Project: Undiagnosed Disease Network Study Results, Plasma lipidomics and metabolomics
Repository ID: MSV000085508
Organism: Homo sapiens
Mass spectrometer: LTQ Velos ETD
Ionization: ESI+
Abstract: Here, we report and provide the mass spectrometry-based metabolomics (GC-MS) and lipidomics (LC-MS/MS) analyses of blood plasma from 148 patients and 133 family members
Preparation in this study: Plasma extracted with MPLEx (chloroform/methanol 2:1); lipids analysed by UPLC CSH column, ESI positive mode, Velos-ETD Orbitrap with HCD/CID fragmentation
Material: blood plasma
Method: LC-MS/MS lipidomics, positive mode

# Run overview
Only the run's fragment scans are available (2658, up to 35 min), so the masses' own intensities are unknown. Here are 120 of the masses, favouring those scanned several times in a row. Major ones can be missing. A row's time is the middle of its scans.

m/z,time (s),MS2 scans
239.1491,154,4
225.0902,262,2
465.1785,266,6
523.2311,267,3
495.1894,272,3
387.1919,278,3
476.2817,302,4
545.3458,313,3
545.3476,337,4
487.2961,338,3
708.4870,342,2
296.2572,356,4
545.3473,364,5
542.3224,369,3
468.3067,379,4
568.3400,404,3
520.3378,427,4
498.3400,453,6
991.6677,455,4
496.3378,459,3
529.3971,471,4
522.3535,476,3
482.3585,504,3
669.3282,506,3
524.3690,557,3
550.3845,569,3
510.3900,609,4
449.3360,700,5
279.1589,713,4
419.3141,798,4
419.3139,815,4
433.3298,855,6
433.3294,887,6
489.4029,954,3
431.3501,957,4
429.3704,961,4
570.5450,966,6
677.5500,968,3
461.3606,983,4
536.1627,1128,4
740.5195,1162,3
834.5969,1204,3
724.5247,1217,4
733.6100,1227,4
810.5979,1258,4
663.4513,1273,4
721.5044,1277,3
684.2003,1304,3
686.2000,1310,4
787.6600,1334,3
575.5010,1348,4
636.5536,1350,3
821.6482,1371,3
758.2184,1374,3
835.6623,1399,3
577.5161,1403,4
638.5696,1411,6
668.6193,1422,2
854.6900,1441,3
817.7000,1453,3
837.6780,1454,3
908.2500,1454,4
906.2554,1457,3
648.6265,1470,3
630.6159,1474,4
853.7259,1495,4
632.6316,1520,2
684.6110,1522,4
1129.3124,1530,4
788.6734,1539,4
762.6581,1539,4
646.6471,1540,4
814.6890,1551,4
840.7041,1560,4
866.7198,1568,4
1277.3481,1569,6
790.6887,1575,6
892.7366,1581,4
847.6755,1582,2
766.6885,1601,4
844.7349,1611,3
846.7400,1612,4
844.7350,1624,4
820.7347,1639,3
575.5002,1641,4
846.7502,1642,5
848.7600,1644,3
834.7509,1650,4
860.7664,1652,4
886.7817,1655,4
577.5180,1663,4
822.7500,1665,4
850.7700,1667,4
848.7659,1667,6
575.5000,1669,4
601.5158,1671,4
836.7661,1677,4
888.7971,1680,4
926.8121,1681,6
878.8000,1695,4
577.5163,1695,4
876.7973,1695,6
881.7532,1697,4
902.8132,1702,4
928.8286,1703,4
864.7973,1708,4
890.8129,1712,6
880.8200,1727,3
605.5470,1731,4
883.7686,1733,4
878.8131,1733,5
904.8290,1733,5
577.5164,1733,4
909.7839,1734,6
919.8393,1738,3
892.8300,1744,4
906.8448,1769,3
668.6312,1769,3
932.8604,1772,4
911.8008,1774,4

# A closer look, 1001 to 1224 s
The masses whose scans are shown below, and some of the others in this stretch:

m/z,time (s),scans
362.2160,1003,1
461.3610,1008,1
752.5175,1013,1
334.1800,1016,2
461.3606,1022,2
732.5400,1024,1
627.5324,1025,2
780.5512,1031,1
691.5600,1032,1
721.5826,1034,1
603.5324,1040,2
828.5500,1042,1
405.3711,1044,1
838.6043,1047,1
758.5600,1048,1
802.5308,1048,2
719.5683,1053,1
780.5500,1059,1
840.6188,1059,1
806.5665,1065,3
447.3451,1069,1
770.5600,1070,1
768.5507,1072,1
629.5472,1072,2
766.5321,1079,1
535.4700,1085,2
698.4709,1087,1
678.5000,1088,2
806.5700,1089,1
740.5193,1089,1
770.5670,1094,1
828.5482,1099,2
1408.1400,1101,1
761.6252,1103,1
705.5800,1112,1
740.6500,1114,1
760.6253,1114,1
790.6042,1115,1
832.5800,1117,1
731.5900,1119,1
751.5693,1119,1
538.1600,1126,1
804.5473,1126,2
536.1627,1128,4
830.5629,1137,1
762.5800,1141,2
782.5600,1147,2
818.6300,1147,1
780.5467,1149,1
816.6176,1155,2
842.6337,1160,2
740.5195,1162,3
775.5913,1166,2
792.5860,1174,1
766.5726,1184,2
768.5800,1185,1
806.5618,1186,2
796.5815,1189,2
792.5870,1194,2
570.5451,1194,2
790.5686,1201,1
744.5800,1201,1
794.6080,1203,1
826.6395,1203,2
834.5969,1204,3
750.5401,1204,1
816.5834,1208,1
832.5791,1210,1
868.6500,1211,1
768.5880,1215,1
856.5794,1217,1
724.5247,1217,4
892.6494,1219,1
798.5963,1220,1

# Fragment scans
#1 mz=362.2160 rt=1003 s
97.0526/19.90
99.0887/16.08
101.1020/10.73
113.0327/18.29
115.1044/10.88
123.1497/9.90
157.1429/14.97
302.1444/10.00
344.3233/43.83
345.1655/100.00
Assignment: The ion is C17H32NO7+. This scan alone may not settle the call.

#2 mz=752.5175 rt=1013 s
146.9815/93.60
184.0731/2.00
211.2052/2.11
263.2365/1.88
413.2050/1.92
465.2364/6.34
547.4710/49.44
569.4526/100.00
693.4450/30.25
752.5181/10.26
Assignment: Ion C40H76NNaO8P+, likely [M+Na]+ of C40H76NO8P; structure open. Class: Glycerophospholipids.
Fragment ions: m/z 752.5181 precursor; m/z 693.4450 C37H67NaO8P+ (C3H9N lost); m/z 547.4710 C35H63O4+; m/z 465.2364 C23H39NaO6P+; m/z 146.9815 C2H5NaO4P+

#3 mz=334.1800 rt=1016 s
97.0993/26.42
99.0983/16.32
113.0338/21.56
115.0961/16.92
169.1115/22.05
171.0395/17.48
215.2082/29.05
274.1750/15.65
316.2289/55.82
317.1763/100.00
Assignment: By mass alone: 113.0338 C4H5N2O2+. Formula: undetermined. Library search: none.

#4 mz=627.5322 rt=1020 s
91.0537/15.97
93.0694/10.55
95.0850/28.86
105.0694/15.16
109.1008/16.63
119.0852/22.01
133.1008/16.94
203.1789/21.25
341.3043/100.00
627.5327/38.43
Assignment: Tentative composition C41H71O4+.
Fragment ions: m/z 627.5327 precursor; m/z 341.3043 C21H41O3+; m/z 203.1789 C15H23+; m/z 133.1008 C10H13+; m/z 119.0852 C9H11+; m/z 109.1008 C8H13+; m/z 105.0694 C8H9+; m/z 95.0850 C7H11+; m/z 93.0694 C7H9+; m/z 91.0537 C7H7+

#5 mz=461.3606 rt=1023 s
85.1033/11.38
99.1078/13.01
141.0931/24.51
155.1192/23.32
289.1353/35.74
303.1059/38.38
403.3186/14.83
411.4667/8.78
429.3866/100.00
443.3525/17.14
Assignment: Tentative composition C29H49O4+. Much of the strong signal is not assigned to this ion.

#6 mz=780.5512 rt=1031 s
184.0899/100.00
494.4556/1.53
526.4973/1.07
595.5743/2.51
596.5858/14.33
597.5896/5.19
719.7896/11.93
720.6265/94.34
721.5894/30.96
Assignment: The ion is C44H79NO8P+. This scan alone may not settle the call.

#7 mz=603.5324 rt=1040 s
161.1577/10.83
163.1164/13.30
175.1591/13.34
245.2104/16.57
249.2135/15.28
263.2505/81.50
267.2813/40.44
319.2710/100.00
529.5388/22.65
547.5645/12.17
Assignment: Tentative composition C39H71O4+. This scan alone may not settle the call.

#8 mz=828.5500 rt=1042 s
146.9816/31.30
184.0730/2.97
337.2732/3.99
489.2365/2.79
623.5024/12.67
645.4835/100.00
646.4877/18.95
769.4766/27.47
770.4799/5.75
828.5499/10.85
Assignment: Ion C46H80NNaO8P+, likely [M+Na]+ of C46H80NO8P; structure open. Class: Glycerophospholipids.
Fragment ions: m/z 828.5499 precursor; m/z 769.4766 C43H71NaO8P+ (C3H9N lost); m/z 623.5024 C41H67O4+; m/z 146.9816 C2H5NaO4P+

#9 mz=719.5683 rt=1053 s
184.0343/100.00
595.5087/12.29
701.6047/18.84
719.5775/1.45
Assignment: Tentative composition C39H80N2O7P+. This scan alone may not settle the call.

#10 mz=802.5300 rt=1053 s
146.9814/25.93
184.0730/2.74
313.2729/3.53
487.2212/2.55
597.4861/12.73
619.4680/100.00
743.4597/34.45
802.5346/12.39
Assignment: Ion C44H78NNaO8P+, likely [M+Na]+ of C44H78NO8P; structure open. Class: Glycerophospholipids.
Fragment ions: m/z 802.5346 precursor; m/z 743.4597 C41H69NaO8P+ (C3H9N lost); m/z 597.4861 C39H65O4+; m/z 146.9814 C2H5NaO4P+

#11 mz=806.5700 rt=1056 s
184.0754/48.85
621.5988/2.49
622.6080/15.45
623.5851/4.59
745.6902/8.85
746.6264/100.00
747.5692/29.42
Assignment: Tentative composition C46H81NO8P+. This scan alone may not settle the call. Much of the strong signal is not assigned to this ion.

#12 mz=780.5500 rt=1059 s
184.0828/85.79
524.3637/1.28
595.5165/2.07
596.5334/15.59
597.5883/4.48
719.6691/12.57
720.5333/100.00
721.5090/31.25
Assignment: A weak lead: PC 36:5, C44H78NO8P, [M+H]+.

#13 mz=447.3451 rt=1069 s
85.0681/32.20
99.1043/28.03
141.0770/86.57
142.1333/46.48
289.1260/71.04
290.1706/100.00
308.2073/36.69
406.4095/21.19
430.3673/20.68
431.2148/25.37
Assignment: Tentative composition C28H47O4+. This scan alone may not settle the call. Much of the strong signal is not assigned to this ion.

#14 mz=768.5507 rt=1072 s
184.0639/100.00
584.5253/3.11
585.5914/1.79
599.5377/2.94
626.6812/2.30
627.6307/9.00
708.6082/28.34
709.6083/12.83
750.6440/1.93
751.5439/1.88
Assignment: Tentative composition C43H79NO8P+. This scan alone may not settle the call.

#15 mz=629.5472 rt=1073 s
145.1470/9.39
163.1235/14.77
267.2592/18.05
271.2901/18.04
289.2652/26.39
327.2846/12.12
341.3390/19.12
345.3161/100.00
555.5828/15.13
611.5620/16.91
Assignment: Tentative composition C41H73O4+.

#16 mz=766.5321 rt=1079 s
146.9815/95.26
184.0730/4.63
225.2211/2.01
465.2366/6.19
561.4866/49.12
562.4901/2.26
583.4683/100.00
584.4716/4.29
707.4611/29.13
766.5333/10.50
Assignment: Ion C41H78NNaO8P+, likely [M+Na]+ of C41H78NO8P; structure open. Class: Glycerophospholipids.
Fragment ions: m/z 766.5333 precursor; m/z 707.4611 C38H69NaO8P+ (C3H9N lost); m/z 561.4866 C36H65O4+; m/z 465.2366 C23H39NaO6P+; m/z 146.9815 C2H5NaO4P+

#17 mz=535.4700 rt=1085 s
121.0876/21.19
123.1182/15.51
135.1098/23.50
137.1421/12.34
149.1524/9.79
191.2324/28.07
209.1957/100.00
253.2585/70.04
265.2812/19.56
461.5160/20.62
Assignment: The ion is C34H63O4+. This scan alone may not settle the call.

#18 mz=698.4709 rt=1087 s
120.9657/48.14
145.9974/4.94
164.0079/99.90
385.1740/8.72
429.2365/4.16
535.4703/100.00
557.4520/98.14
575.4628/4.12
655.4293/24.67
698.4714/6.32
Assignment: Ion C36H70NNaO8P+, likely [M+Na]+ of C36H70NO8P; structure open.
Fragment ions: m/z 698.4714 precursor; m/z 655.4293 C34H65NaO8P+ (C2H5N lost); m/z 575.4628 C34H64NaO5+ (C2H6NO3P lost); m/z 557.4520 C34H62NaO4+ (C2H8NO4P lost); m/z 535.4703 C34H63O4+ (C2H7NNaO4P lost); m/z 429.2365 C20H39NaO6P+; m/z 385.1740 C17H31NaO6P+; m/z 164.0079 C2H8NNaO4P+; m/z 145.9974 C2H6NNaO3P+

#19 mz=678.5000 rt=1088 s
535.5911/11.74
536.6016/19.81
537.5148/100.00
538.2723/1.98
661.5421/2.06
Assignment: Likely inorganic or metal-containing ion.

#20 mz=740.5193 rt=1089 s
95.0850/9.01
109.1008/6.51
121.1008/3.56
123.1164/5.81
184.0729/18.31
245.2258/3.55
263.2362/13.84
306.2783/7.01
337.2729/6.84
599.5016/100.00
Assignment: The ion is C41H75NO8P+.
Fragment ions: m/z 599.5016 C39H67O4+ (C2H8NO4P lost); m/z 337.2729 C21H37O3+; m/z 306.2783 C20H36NO+; m/z 263.2362 C18H31O+; m/z 184.0729 C5H15NO4P+; m/z 123.1164 C9H15+; m/z 109.1008 C8H13+; m/z 95.0850 C7H11+

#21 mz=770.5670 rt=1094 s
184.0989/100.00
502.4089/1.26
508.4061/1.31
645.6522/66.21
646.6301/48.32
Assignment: Tentative composition C43H81NO8P+. Much of the strong signal is not assigned to this ion.

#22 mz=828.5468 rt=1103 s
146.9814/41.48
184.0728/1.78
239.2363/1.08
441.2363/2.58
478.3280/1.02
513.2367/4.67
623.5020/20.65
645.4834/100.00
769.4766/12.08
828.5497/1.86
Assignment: Ion C46H80NNaO8P+, likely [M+Na]+ of C46H80NO8P; structure open. Class: Glycerophospholipids.
Fragment ions: m/z 828.5497 precursor; m/z 769.4766 C43H71NaO8P+ (C3H9N lost); m/z 623.5020 C41H67O4+; m/z 513.2367 C27H39NaO6P+; m/z 146.9814 C2H5NaO4P+

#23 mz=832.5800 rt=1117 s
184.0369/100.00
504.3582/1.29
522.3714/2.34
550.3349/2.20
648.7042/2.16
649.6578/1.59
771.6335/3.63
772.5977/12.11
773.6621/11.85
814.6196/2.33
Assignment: Probably PC 40:7, C48H82NO8P, as [M+H]+.
Fragment ions: m/z 184.0369 C4H11NO5P+

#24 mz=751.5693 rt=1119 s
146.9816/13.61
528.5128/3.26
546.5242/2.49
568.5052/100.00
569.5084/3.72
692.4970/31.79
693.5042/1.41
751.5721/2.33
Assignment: Lipid SM 36:2;O2 (C41H81N2O6P, [M+Na]+); chains and positions are not fixed.
Fragment ions: m/z 751.5721 precursor; m/z 692.4970 C38H72NNaO6P+ (C3H9N lost); m/z 146.9816 C2H5NaO4P+

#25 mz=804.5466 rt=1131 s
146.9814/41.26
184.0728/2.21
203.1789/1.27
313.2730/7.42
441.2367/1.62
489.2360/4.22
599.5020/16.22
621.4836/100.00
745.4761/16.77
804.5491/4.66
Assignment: Ion C44H80NNaO8P+, likely [M+Na]+ of C44H80NO8P; structure open.
Fragment ions: m/z 804.5491 precursor; m/z 745.4761 C41H71NaO8P+ (C3H9N lost); m/z 599.5020 C39H67O4+; m/z 489.2360 C25H39NaO6P+; m/z 313.2730 C19H37O3+; m/z 146.9814 C2H5NaO4P+

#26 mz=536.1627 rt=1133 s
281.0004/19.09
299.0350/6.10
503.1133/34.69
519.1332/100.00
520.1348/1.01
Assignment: Likely siloxane background ion. This scan alone may not settle the call.

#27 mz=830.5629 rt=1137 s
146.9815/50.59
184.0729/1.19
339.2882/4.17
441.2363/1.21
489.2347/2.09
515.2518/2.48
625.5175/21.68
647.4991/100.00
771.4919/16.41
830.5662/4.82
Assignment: Ion C46H82NNaO8P+, likely [M+Na]+ of C46H82NO8P; structure open. Class: Glycerophospholipids.
Fragment ions: m/z 830.5662 precursor; m/z 771.4919 C43H73NaO8P+ (C3H9N lost); m/z 625.5175 C41H69O4+; m/z 339.2882 C21H39O3+; m/z 146.9815 C2H5NaO4P+

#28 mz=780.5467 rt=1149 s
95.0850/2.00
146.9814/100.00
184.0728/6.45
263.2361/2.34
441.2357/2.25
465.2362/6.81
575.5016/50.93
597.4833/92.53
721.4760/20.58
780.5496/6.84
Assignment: Ion C42H80NNaO8P+, likely [M+Na]+ of C42H80NO8P; structure open. Class: Glycerophospholipids.
Fragment ions: m/z 780.5496 precursor; m/z 721.4760 C39H71NaO8P+ (C3H9N lost); m/z 575.5016 C37H67O4+; m/z 465.2362 C23H39NaO6P+; m/z 146.9814 C2H5NaO4P+

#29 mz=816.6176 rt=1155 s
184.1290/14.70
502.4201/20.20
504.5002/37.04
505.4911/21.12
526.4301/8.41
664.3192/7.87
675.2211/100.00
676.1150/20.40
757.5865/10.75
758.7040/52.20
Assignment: Tentative composition C44H87N3O8P+. This ion alone may not settle the call. Much of the strong signal is not assigned to this ion.

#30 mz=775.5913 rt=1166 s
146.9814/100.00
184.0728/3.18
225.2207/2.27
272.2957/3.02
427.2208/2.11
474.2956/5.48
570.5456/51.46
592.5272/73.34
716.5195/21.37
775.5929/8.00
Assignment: Tentative composition C42H84N2O8P+. This scan alone may not settle the call.
Fragment ions: m/z 775.5929 precursor; m/z 716.5195 C39H75NO8P+ (C3H9N lost); m/z 592.5272 C37H70NO4+ (C5H14NO4P lost); m/z 570.5456 C35H72NO4+; m/z 474.2956 C24H45NO6P+

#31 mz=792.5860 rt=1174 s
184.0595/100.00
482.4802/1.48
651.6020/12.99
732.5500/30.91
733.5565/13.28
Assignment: Probably PC 38:4, C46H84NO8P, as [M+H-H2O]+.
Fragment ions: m/z 184.0595 C8H10NO4+

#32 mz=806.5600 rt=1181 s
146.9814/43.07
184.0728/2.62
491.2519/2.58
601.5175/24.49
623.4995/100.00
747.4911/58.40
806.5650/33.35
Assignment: Probably PC 36:3, C44H82NO8P, as [M+Na]+.
Fragment ions: m/z 806.5650 precursor; m/z 747.4911 C41H73NaO8P+ (C3H9N lost); m/z 601.5175 C39H69O4+; m/z 146.9814 C2H5NaO4P+

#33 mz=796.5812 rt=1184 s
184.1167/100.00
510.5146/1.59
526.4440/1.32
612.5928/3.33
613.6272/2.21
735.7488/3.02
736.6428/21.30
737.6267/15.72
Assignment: Tentative composition C45H83NO8P+. This scan alone may not settle the call. Much of the strong signal is not assigned to this ion.

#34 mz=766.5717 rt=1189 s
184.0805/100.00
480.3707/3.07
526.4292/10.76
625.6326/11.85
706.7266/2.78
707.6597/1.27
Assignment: Tentative composition C44H81NO7P+. This scan alone may not settle the call.

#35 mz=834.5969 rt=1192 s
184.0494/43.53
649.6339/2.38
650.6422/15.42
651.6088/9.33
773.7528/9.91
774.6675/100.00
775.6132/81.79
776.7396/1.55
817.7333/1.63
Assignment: Tentative composition C48H85NO8P+.

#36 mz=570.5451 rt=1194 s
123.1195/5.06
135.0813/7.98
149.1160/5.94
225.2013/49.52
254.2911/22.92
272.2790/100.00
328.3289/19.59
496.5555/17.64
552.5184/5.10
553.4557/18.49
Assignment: Tentative composition C35H72NO4+. This scan alone may not settle the call.

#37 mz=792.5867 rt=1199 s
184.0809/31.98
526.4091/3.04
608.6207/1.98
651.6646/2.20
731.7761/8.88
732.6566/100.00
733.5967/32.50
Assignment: Tentative composition C46H83NO7P+. Much of the strong signal is not assigned to this ion.

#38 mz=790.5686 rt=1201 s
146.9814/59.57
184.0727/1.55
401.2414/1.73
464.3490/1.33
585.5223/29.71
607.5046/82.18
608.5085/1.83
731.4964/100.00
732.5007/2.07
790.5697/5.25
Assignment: Ion C44H82NNaO7P+, likely [M+Na]+ of C44H82NO7P; structure open. Class: Glycerophospholipids.
Fragment ions: m/z 790.5697 precursor; m/z 731.4964 C41H73NaO7P+ (C3H9N lost); m/z 585.5223 C39H69O3+; m/z 146.9814 C2H5NaO4P+

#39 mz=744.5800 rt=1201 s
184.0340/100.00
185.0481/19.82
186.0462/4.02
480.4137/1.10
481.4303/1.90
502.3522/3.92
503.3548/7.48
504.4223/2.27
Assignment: Tentative composition C42H81NO7P+. The selected precursor is its M+2 isotope peak.

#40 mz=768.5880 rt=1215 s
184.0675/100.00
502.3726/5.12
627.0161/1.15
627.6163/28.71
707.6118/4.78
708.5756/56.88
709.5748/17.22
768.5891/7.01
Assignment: Tentative composition C44H83NO7P+.

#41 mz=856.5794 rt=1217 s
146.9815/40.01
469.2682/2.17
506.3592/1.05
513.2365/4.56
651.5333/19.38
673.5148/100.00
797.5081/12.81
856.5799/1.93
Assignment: A weak lead: PC 40:6, C48H84NO8P, [M+Na]+.
Fragment ions: m/z 856.5799 precursor; m/z 797.5081 C45H75NaO8P+ (C3H9N lost); m/z 651.5333 C43H71O4+; m/z 513.2365 C27H39NaO6P+; m/z 146.9815 C2H5NaO4P+

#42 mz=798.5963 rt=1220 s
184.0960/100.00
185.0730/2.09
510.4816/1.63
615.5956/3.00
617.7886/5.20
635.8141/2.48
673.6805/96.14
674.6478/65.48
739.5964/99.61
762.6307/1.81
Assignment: Tentative composition C45H85NO8P+.
Fragment ions: m/z 739.5964 C44H84O6P+ (CHNO2 lost); m/z 184.0960 C9H14NO3+

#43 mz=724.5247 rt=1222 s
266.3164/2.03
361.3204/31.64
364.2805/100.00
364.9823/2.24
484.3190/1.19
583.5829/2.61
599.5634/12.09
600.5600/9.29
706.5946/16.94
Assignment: Tentative composition C41H75NO7P+. This scan alone may not settle the call.

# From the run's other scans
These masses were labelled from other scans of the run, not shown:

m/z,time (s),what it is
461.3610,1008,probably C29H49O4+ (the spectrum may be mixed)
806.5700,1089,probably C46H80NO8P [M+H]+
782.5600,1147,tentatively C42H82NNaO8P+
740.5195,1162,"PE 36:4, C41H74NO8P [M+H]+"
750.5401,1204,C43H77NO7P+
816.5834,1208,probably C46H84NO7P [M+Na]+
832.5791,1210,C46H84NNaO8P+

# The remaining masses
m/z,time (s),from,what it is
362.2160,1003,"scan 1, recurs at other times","probably C17H32NO7+ (perhaps background, or a peak's tail)"
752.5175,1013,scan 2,probably C40H76NO8P [M+Na]+
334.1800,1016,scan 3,unassigned
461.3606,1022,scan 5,tentatively C29H49O4+ (the spectrum may be mixed)
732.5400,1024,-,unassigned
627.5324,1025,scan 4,tentatively C41H71O4+
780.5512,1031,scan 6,probably C44H79NO8P+
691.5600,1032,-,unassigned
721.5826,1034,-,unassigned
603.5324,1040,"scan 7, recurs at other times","tentatively C39H71O4+ (perhaps background, or a peak's tail)"
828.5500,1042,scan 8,probably C46H80NO8P [M+Na]+
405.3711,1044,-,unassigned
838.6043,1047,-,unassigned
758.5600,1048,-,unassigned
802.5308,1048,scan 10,probably C44H78NO8P [M+Na]+
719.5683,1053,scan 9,tentatively C39H80N2O7P+
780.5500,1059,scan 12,"tentatively PC 36:5, C44H78NO8P [M+H]+"
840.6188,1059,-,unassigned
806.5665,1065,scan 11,tentatively C46H81NO8P+ (the spectrum may be mixed)
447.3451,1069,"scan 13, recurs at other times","tentatively C28H47O4+ (the spectrum may be mixed) (perhaps background, or a peak's tail)"
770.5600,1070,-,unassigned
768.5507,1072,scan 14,tentatively C43H79NO8P+
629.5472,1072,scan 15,tentatively C41H73O4+
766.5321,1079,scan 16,probably C41H78NO8P [M+Na]+
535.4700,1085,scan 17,probably C34H63O4+
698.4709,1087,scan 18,probably C36H70NO8P [M+Na]+
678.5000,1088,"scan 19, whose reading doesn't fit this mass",unassigned
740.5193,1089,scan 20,C41H75NO8P+
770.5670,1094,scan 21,tentatively C43H81NO8P+ (the spectrum may be mixed)
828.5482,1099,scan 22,probably C46H80NO8P [M+Na]+
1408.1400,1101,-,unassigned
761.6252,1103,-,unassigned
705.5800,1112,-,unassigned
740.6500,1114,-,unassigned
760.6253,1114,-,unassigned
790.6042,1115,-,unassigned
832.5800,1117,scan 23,"likely PC 40:7, C48H82NO8P [M+H]+"
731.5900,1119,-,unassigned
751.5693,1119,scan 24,"SM 36:2;O2, C41H81N2O6P [M+Na]+"
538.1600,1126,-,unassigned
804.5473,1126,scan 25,probably C44H80NO8P [M+Na]+
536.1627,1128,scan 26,probably a siloxane background ion
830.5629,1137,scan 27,probably C46H82NO8P [M+Na]+
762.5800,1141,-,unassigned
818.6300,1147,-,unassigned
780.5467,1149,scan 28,probably C42H80NO8P [M+Na]+
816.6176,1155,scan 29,tentatively C44H87N3O8P+ (the spectrum may be mixed)
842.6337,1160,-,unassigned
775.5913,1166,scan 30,tentatively C42H84N2O8P+
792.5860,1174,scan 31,"likely PC 38:4, C46H84NO8P [M+H-H2O]+"
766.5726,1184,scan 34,tentatively C44H81NO7P+
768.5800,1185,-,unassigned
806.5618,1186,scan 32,"likely PC 36:3, C44H82NO8P [M+Na]+"
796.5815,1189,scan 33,tentatively C45H83NO8P+ (the spectrum may be mixed)
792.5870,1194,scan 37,tentatively C46H83NO7P+ (the spectrum may be mixed)
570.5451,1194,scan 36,tentatively C35H72NO4+
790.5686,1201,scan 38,probably C44H82NO7P [M+Na]+
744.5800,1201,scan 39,perhaps an isotope peak of C42H81NO7P+
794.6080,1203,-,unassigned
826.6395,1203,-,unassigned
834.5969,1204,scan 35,tentatively C48H85NO8P+
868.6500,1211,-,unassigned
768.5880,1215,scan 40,tentatively C44H83NO7P+
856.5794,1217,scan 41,"tentatively PC 40:6, C48H84NO8P [M+Na]+"
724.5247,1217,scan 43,tentatively C41H75NO7P+
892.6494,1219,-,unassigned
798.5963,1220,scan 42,tentatively C45H85NO8P+